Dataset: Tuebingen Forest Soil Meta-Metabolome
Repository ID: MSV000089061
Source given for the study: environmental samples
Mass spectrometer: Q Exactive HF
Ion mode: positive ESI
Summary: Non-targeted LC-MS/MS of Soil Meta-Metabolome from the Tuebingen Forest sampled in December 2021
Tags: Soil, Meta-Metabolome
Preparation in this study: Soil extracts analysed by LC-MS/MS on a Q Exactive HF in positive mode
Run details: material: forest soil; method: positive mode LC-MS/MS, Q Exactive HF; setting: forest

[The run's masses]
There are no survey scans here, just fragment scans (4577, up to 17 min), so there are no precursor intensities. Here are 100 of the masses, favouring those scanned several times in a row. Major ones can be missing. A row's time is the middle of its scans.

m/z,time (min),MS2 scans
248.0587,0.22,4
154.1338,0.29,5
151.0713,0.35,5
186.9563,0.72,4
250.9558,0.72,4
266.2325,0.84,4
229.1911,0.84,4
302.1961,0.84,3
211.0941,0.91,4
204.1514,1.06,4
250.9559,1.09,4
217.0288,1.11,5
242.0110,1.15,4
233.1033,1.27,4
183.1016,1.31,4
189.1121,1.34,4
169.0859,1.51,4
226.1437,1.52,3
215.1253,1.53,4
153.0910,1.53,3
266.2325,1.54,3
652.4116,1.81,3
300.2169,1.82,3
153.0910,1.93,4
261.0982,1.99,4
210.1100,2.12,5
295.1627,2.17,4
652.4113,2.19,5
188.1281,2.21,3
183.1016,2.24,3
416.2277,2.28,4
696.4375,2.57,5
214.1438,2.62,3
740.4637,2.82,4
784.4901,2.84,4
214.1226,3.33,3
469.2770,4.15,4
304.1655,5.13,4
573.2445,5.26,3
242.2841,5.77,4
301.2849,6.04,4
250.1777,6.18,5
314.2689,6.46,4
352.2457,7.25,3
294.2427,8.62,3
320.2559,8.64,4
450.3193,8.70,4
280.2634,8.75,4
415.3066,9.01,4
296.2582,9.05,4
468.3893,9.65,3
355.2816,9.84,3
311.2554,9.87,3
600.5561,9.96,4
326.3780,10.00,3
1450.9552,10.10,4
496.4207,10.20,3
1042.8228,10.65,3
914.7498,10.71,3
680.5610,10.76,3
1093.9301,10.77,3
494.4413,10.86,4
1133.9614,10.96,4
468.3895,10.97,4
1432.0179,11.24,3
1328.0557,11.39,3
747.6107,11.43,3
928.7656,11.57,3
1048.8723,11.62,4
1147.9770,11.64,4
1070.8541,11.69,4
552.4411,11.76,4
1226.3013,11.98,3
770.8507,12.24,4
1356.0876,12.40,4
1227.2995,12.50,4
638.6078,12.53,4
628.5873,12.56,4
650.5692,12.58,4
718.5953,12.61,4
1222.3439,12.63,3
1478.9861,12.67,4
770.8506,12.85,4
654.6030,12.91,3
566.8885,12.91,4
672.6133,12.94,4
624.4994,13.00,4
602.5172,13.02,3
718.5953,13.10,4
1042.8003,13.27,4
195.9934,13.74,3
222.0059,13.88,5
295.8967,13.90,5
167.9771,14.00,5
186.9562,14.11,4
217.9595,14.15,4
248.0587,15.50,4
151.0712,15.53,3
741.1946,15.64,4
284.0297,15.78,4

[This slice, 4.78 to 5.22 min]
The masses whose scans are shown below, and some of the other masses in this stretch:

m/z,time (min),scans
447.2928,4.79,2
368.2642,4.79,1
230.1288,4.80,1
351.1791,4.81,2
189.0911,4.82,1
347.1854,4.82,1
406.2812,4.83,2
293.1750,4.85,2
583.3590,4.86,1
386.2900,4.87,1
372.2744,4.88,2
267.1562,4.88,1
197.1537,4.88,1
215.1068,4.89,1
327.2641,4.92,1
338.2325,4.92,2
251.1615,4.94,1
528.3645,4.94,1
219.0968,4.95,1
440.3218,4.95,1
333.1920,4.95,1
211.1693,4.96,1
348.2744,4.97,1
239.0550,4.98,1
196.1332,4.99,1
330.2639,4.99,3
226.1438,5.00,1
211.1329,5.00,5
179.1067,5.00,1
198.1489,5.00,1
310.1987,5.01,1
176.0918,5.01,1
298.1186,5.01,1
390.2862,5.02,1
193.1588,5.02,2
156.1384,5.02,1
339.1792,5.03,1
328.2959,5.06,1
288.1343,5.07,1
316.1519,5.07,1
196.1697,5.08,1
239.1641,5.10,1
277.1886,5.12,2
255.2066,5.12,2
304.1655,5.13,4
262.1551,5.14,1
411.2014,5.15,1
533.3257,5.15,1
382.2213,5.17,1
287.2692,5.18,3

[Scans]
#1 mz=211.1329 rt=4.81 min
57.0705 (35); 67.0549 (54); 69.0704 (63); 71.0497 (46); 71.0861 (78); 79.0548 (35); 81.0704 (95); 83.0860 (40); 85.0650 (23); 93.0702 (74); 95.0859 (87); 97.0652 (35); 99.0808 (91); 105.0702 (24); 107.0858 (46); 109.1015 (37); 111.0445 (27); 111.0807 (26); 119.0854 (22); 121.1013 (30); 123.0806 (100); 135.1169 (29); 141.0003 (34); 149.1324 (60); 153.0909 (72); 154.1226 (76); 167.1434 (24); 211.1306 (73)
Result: Precursor loses CO2 to 167.1434. Small ions: 167.1434 C11H19O+, 135.1169 C10H15+, 123.0806 C8H11O+, 121.1013 C9H13+, 119.0854 C9H11+, 111.0807 C7H11O+, 111.0445 C6H7O2+, 109.1015 C8H13+, 107.0858 C8H11+, 105.0702 C8H9+, 99.0808 C6H11O+, 97.0652 C6H9O+, 95.0859 C7H11+, 93.0702 C7H9+, 85.0650 C5H9O+, 83.0860 C6H11+, 81.0704 C6H9+, 79.0548 C6H7+, 71.0861 C5H11+, 71.0497 C4H7O+, 69.0704 C5H9+, 67.0549 C5H7+, 57.0705 C4H9+.

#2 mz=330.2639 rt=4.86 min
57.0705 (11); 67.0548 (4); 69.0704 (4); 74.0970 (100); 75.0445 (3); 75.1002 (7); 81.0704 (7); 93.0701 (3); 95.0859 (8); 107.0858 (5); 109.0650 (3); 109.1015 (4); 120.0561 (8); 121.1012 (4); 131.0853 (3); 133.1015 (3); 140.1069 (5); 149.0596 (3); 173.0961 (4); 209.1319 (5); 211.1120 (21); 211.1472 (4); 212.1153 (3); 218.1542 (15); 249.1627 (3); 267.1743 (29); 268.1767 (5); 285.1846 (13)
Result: Ion C18H36NO4+, likely [M+H]+ of C18H35NO4; structure open.
Assigned peaks:
- 173.0961 C12H13O+
- 140.1069 C8H14NO+
- 109.1015 C8H13+
- 107.0858 C8H11+
- 95.0859 C7H11+
- 81.0704 C6H9+
- 74.0970 C4H12N+
- 69.0704 C5H9+
- 57.0705 C4H9+

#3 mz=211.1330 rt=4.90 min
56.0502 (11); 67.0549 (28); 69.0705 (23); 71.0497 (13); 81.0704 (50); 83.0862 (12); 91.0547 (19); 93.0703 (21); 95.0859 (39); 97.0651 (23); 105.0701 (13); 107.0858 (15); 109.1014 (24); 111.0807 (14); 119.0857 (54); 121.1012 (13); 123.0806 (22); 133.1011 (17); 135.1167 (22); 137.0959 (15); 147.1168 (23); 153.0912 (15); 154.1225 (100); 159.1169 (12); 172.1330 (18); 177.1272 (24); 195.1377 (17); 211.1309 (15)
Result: Ion C12H19O3+, likely [M+H]+ of C12H18O3; structure open.
Assigned peaks:
- 153.0912 C9H13O2+ loss of C3H6O
- 147.1168 C11H15+ loss of CH2O2 + H2O
- 137.0959 C9H13O+ loss of C3H6O2
- 135.1167 C10H15+ loss of C2H4O3
- 133.1011 C10H13+ loss of C2H6O3
- 123.0806 C8H11O+ loss of C4H8O2
- 121.1012 C9H13+ loss of C3H6O3
- 119.0857 C9H11+ loss of C3H8O3
- 111.0807 C7H11O+
- 109.1014 C8H13+
- 107.0858 C8H11+
- 105.0701 C8H9+
- 97.0651 C6H9O+
- 95.0859 C7H11+
- 93.0703 C7H9+
- 91.0547 C7H7+
- 83.0862 C6H11+
- 81.0704 C6H9+
- 71.0497 C4H7O+
- 69.0705 C5H9+
- 67.0549 C5H7+

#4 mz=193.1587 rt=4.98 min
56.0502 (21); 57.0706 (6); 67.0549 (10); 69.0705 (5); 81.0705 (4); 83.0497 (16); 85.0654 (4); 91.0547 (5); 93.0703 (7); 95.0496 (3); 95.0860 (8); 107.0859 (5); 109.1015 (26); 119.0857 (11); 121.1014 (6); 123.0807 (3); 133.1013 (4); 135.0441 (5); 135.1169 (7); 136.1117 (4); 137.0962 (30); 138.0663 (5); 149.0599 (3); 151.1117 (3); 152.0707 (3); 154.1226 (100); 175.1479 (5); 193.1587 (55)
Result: Ion formula C13H21O+; adduct and structure open.

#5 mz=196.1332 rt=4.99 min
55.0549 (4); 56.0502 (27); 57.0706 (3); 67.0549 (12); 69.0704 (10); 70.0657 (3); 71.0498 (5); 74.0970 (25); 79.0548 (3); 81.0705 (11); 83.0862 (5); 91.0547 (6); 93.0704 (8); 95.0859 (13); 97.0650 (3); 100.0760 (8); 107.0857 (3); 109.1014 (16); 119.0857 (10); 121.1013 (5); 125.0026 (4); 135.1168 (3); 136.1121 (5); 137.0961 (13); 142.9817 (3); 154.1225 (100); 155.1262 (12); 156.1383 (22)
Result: Ion formula C11H18NO2+; adduct and structure open.
Assigned peaks:
- 154.1225 C9H16NO+ loss of C2H2O
- 137.0961 C9H13O+ loss of C2H5NO
- 136.1121 C9H14N+ loss of C2H4O2
- 121.1013 C9H13+ loss of C2H5NO2
- 119.0857 C9H11+ loss of C2H7NO2
- 109.1014 C8H13+ loss of C3H5NO2
- 100.0760 C5H10NO+ loss of C6H8O
- 95.0859 C7H11+
- 93.0704 C7H9+
- 91.0547 C7H7+
- 83.0862 C6H11+
- 81.0705 C6H9+
- 74.0970 C4H12N+
- 71.0498 C4H7O+
- 69.0704 C5H9+
- 67.0549 C5H7+
- 56.0502 C3H6N+
- 55.0549 C4H7+

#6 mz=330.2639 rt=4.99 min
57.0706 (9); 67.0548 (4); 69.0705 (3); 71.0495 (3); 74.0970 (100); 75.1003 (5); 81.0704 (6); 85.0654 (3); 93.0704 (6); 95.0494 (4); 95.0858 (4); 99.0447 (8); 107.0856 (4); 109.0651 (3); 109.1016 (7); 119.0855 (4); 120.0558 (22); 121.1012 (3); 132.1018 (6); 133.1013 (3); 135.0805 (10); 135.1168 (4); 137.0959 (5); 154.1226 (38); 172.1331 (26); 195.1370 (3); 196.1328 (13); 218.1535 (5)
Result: Ion formula C18H36NO4+; adduct and structure open.
Assigned peaks:
- 172.1331 C9H18NO2+
- 154.1226 C9H16NO+
- 137.0959 C9H13O+
- 135.0805 C9H11O+
- 109.1016 C8H13+
- 99.0447 C5H7O2+
- 93.0704 C7H9+
- 81.0704 C6H9+
- 67.0548 C5H7+
- 57.0706 C4H9+

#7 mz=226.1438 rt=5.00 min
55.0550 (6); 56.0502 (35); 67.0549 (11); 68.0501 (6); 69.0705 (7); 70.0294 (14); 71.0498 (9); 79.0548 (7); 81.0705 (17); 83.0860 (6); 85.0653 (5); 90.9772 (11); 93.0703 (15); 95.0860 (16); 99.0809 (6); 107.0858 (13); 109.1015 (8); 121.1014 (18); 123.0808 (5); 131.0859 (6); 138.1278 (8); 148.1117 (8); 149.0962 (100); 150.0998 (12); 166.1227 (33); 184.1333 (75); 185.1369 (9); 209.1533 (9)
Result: Ion formula C12H20NO3+; adduct and structure open.
Assigned peaks:
- 184.1333 C10H18NO2+ loss of C2H2O
- 166.1227 C10H16NO+ loss of C2H4O2
- 149.0962 C10H13O+ loss of C2H7NO2
- 148.1117 C10H14N+ loss of C2H6O3
- 138.1278 C9H16N+ loss of C3H4O3
- 131.0859 C10H11+
- 123.0808 C8H11O+
- 121.1014 C9H13+
- 109.1015 C8H13+
- 107.0858 C8H11+
- 99.0809 C6H11O+
- 95.0860 C7H11+
- 93.0703 C7H9+
- 85.0653 C5H9O+
- 83.0860 C6H11+
- 81.0705 C6H9+
- 79.0548 C6H7+
- 71.0498 C4H7O+
- 70.0294 C3H4NO+
- 69.0705 C5H9+
- 68.0501 C4H6N+
- 67.0549 C5H7+
- 56.0502 C3H6N+
- 55.0550 C4H7+

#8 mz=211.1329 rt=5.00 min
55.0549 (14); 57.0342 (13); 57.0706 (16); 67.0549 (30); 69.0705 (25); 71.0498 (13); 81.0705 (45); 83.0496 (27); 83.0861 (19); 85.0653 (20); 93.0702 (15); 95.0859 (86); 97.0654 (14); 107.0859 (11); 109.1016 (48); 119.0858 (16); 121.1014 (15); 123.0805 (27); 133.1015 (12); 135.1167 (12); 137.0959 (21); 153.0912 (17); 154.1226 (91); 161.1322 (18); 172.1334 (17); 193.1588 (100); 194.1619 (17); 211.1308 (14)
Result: Ion C12H19O3+, likely [M+H]+ of C12H18O3; structure open.
Assigned peaks:
- 153.0912 C9H13O2+ loss of C3H6O
- 137.0959 C9H13O+ loss of C3H6O2
- 135.1167 C10H15+ loss of C2H4O3
- 133.1015 C10H13+ loss of C2H6O3
- 123.0805 C8H11O+ loss of C4H8O2
- 121.1014 C9H13+ loss of C3H6O3
- 119.0858 C9H11+ loss of C3H8O3
- 109.1016 C8H13+
- 107.0859 C8H11+
- 97.0654 C6H9O+
- 95.0859 C7H11+
- 93.0702 C7H9+
- 85.0653 C5H9O+
- 83.0861 C6H11+
- 83.0496 C5H7O+
- 81.0705 C6H9+
- 71.0498 C4H7O+
- 69.0705 C5H9+
- 67.0549 C5H7+
- 57.0706 C4H9+
- 57.0342 C3H5O+
- 55.0549 C4H7+

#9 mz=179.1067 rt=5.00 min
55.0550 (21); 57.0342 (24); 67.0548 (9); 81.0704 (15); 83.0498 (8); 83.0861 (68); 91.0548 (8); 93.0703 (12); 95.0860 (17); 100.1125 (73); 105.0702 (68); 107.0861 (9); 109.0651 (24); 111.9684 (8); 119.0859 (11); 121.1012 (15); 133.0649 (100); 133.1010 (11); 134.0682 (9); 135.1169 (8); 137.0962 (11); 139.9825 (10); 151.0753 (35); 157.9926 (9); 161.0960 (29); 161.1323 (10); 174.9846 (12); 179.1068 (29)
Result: Ion C11H15O2+, likely [M+H]+ of C11H14O2; structure open.
Assigned peaks:
- 179.1068 C11H15O2+ precursor
- 161.0960 C11H13O+ loss of H2O
- 151.0753 C9H11O2+ loss of C2H4
- 137.0962 C9H13O+ loss of C2H2O
- 135.1169 C10H15+ loss of CO2
- 133.1010 C10H13+ loss of CH2O2
- 133.0649 C9H9O+ loss of C2H6O
- 121.1012 C9H13+ loss of C2H2O2
- 119.0859 C9H11+ loss of C2H4O2
- 109.0651 C7H9O+ loss of C4H6O
- 107.0861 C8H11+ loss of C3H4O2
- 105.0702 C8H9+ loss of C3H6O2
- 95.0860 C7H11+ loss of C4H4O2
- 93.0703 C7H9+ loss of C4H6O2
- 91.0548 C7H7+ loss of C4H8O2
- 83.0861 C6H11+ loss of C5H4O2
- 83.0498 C5H7O+ loss of C6H8O
- 81.0704 C6H9+ loss of C5H6O2
- 67.0548 C5H7+
- 57.0342 C3H5O+
- 55.0550 C4H7+

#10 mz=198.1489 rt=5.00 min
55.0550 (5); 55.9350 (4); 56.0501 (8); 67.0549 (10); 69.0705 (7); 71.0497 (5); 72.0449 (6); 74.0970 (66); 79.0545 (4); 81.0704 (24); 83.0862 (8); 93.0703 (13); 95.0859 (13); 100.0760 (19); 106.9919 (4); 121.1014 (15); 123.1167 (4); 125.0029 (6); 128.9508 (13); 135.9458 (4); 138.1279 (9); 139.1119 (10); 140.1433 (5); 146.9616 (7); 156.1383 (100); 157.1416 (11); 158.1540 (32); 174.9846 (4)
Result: Ion C11H20NO2+, likely [M+H]+ of C11H19NO2; structure open.
Assigned peaks:
- 156.1383 C9H18NO+ loss of C2H2O
- 140.1433 C9H18N+ loss of C2H2O2
- 139.1119 C9H15O+ loss of C2H5NO
- 138.1279 C9H16N+ loss of C2H4O2
- 123.1167 C9H15+ loss of C2H5NO2
- 121.1014 C9H13+ loss of C2H7NO2
- 100.0760 C5H10NO+ loss of C6H10O
- 95.0859 C7H11+
- 93.0703 C7H9+
- 83.0862 C6H11+
- 81.0704 C6H9+
- 79.0545 C6H7+
- 74.0970 C4H12N+
- 72.0449 C3H6NO+
- 71.0497 C4H7O+
- 69.0705 C5H9+
- 67.0549 C5H7+
- 56.0501 C3H6N+
- 55.0550 C4H7+

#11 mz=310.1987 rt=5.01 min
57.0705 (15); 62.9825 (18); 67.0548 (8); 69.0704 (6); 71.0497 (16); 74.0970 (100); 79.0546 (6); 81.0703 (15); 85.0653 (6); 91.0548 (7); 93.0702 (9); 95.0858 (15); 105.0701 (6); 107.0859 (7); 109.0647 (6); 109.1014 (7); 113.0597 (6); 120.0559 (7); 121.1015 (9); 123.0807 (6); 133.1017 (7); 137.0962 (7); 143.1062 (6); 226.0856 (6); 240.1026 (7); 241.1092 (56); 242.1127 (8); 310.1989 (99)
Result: Small ions: 120.0559 C6H6N3+, 113.0597 C6H9O2+, 109.1014 C8H13+, 109.0647 C7H9O+, 107.0859 C8H11+, 105.0701 C8H9+, 95.0858 C7H11+, 93.0702 C7H9+, 91.0548 C7H7+, 85.0653 C5H9O+, 81.0703 C6H9+, 79.0546 C6H7+, 74.0970 C4H12N+, 71.0497 C4H7O+, 69.0704 C5H9+, 67.0548 C5H7+, 57.0705 C4H9+.

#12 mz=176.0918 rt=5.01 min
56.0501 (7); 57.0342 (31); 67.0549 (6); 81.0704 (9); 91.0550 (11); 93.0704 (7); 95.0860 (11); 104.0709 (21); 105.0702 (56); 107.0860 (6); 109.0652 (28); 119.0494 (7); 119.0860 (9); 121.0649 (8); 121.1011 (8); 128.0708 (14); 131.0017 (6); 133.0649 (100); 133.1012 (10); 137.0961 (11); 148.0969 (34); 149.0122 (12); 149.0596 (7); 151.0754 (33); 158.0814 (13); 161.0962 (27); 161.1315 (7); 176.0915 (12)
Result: Ion formula probably C7H14NO4+. Some main peaks are unassigned, so the spectrum may be mixed.

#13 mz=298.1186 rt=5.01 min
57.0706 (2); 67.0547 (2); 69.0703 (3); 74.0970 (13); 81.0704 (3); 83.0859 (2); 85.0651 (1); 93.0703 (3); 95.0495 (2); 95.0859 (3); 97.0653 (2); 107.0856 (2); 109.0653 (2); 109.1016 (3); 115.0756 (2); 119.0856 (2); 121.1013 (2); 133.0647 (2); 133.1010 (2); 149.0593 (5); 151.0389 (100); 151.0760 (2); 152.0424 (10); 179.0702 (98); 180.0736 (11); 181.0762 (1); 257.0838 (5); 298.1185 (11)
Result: Ion C16H16N3O3+, likely [M+H]+ of C16H15N3O3; structure open.
Assigned peaks:
- 298.1185 C16H16N3O3+ precursor
- 179.0702 C10H11O3+
- 151.0389 C8H7O3+
- 149.0593 C9H9O2+

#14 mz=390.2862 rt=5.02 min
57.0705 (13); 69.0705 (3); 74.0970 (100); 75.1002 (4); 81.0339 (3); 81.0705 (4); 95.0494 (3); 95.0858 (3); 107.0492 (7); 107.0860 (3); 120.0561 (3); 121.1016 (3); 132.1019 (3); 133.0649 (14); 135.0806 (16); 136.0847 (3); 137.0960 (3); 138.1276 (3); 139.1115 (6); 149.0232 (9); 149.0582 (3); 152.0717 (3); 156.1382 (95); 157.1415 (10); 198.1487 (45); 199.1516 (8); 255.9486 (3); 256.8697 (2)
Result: Small ions: 135.0806 C9H11O+, 133.0649 C9H9O+, 107.0492 C7H7O+, 74.0970 C4H12N+, 57.0705 C4H9+.

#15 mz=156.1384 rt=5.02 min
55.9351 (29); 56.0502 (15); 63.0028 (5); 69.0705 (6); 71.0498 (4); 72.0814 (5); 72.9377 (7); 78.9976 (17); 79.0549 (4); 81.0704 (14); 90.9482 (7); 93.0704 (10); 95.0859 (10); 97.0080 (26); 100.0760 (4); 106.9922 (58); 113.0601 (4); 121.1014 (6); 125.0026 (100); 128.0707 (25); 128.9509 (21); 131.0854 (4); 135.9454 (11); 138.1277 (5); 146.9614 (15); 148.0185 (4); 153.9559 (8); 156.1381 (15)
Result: Ion formula C9H18NO+; adduct and structure open. Possibly formed in the source. Some main peaks are unassigned, so the spectrum may be mixed.

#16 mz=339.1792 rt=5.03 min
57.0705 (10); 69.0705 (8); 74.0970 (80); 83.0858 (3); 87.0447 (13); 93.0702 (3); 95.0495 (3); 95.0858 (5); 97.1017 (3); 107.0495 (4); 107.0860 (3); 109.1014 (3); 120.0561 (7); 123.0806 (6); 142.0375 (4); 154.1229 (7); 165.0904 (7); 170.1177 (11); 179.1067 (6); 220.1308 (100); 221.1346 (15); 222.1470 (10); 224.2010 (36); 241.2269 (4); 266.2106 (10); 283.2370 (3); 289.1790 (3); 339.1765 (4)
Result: Ion formula probably C18H27O6+. A better scan would help confirm this.

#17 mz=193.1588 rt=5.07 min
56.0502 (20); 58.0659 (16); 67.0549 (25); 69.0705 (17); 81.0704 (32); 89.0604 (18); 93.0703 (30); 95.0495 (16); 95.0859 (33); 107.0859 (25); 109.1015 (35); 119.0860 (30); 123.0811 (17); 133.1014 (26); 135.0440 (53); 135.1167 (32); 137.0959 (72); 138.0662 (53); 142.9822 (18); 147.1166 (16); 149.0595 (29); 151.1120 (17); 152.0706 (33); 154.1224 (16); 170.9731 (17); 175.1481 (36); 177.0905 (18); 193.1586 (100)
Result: Ion C13H21O+, likely [M+H]+ of C13H20O; structure open.
Assigned peaks:
- 193.1586 C13H21O+ precursor
- 175.1481 C13H19+ loss of H2O
- 151.1120 C10H15O+ loss of C3H6
- 147.1166 C11H15+ loss of C2H6O
- 137.0959 C9H13O+ loss of C4H8
- 135.1167 C10H15+ loss of C3H6O
- 133.1014 C10H13+ loss of C3H8O
- 123.0811 C8H11O+ loss of C5H10
- 119.0860 C9H11+ loss of C4H10O
- 109.1015 C8H13+ loss of C5H8O
- 107.0859 C8H11+ loss of C5H10O
- 95.0859 C7H11+ loss of C6H10O
- 95.0495 C6H7O+ loss of C7H14
- 93.0703 C7H9+
- 81.0704 C6H9+
- 69.0705 C5H9+
- 67.0549 C5H7+

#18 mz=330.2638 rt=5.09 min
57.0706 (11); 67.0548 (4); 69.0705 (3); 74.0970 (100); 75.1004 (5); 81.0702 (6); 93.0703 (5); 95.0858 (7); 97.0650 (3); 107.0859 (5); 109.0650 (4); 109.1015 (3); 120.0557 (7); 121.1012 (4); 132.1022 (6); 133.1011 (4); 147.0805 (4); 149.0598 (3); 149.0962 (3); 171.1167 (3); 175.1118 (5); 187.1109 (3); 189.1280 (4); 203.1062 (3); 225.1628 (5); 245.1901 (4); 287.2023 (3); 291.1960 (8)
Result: Ion formula C18H36NO4+; adduct and structure open.
Assigned peaks:
- 175.1118 C12H15O+
- 147.0805 C10H11O+
- 107.0859 C8H11+
- 95.0858 C7H11+
- 93.0703 C7H9+
- 81.0702 C6H9+
- 57.0706 C4H9+

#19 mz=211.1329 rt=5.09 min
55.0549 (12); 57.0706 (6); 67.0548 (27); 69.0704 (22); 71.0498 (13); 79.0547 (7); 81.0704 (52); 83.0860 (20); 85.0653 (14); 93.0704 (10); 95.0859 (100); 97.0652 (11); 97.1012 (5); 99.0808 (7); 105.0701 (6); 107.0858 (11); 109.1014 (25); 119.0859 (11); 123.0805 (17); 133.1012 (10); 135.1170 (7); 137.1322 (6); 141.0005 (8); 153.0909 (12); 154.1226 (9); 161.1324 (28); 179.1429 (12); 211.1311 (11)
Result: Ion formula C12H19O3+; adduct and structure open.
Assigned peaks:
- 211.1311 C12H19O3+ precursor
- 153.0909 C9H13O2+ loss of C3H6O
- 137.1322 C10H17+ loss of C2H2O3
- 135.1170 C10H15+ loss of C2H4O3
- 133.1012 C10H13+ loss of C2H6O3
- 123.0805 C8H11O+ loss of C4H8O2
- 119.0859 C9H11+ loss of C3H8O3
- 109.1014 C8H13+
- 107.0858 C8H11+
- 105.0701 C8H9+
- 99.0808 C6H11O+
- 97.1012 C7H13+
- 97.0652 C6H9O+
- 95.0859 C7H11+
- 93.0704 C7H9+
- 85.0653 C5H9O+
- 83.0860 C6H11+
- 81.0704 C6H9+
- 79.0547 C6H7+
- 71.0498 C4H7O+
- 69.0704 C5H9+
- 67.0548 C5H7+
- 57.0706 C4H9+
- 55.0549 C4H7+

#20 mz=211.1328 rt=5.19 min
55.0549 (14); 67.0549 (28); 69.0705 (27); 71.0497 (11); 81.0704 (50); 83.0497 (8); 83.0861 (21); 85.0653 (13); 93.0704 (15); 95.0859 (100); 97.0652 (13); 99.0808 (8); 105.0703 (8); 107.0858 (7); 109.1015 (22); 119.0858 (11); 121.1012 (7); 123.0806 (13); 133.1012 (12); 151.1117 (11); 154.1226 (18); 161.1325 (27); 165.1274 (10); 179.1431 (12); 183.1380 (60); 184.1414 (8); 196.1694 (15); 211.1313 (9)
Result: Ion formula C12H19O3+; adduct and structure open.
Assigned peaks:
- 211.1313 C12H19O3+ precursor
- 183.1380 C11H19O2+ loss of CO
- 165.1274 C11H17O+ loss of CH2O2
- 151.1117 C10H15O+ loss of C2H4O2
- 133.1012 C10H13+ loss of C2H6O3
- 123.0806 C8H11O+ loss of C4H8O2
- 121.1012 C9H13+ loss of C3H6O3
- 119.0858 C9H11+ loss of C3H8O3
- 109.1015 C8H13+
- 107.0858 C8H11+
- 105.0703 C8H9+
- 99.0808 C6H11O+
- 97.0652 C6H9O+
- 95.0859 C7H11+
- 93.0704 C7H9+
- 85.0653 C5H9O+
- 83.0861 C6H11+
- 83.0497 C5H7O+
- 81.0704 C6H9+
- 71.0497 C4H7O+
- 69.0705 C5H9+
- 67.0549 C5H7+
- 55.0549 C4H7+

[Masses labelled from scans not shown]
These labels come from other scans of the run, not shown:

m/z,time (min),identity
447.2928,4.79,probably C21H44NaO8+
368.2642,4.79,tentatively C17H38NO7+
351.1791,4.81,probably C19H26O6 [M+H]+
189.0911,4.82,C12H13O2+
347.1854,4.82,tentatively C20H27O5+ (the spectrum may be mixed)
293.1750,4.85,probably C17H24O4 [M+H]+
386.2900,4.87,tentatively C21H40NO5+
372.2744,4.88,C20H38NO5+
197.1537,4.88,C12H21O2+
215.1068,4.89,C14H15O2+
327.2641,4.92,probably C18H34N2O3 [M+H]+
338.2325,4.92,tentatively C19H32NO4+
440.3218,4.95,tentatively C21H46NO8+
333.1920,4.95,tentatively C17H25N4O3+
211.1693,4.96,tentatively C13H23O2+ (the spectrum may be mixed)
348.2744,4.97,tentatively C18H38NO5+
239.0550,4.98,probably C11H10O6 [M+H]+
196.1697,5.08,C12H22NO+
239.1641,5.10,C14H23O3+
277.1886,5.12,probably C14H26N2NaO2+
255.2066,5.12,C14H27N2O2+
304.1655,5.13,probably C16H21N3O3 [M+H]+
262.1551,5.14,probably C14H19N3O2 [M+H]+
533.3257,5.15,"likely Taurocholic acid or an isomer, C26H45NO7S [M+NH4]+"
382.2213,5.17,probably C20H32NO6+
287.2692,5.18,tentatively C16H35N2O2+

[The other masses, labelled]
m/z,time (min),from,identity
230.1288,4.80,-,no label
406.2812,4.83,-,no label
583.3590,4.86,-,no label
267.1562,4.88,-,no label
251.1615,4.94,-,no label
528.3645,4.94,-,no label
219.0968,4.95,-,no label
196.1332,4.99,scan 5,C11H18NO2+
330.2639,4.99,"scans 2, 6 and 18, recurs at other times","probably C18H35NO4 [M+H]+ (perhaps background, or a peak's tail)"
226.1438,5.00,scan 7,C12H20NO3+
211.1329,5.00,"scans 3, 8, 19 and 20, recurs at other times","probably C12H18O3 [M+H]+ (perhaps background, or a peak's tail)"
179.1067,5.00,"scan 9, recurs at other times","probably C11H14O2 [M+H]+ (perhaps background, or a peak's tail)"
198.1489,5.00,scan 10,probably C11H19NO2 [M+H]+
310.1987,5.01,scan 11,no label
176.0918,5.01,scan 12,tentatively C7H14NO4+ (the spectrum may be mixed)
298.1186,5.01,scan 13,probably C16H15N3O3 [M+H]+
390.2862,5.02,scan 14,no label
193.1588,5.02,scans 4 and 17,probably C13H20O [M+H]+
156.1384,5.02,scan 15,probably C9H18NO+ (the spectrum may be mixed)
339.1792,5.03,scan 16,tentatively C18H27O6+
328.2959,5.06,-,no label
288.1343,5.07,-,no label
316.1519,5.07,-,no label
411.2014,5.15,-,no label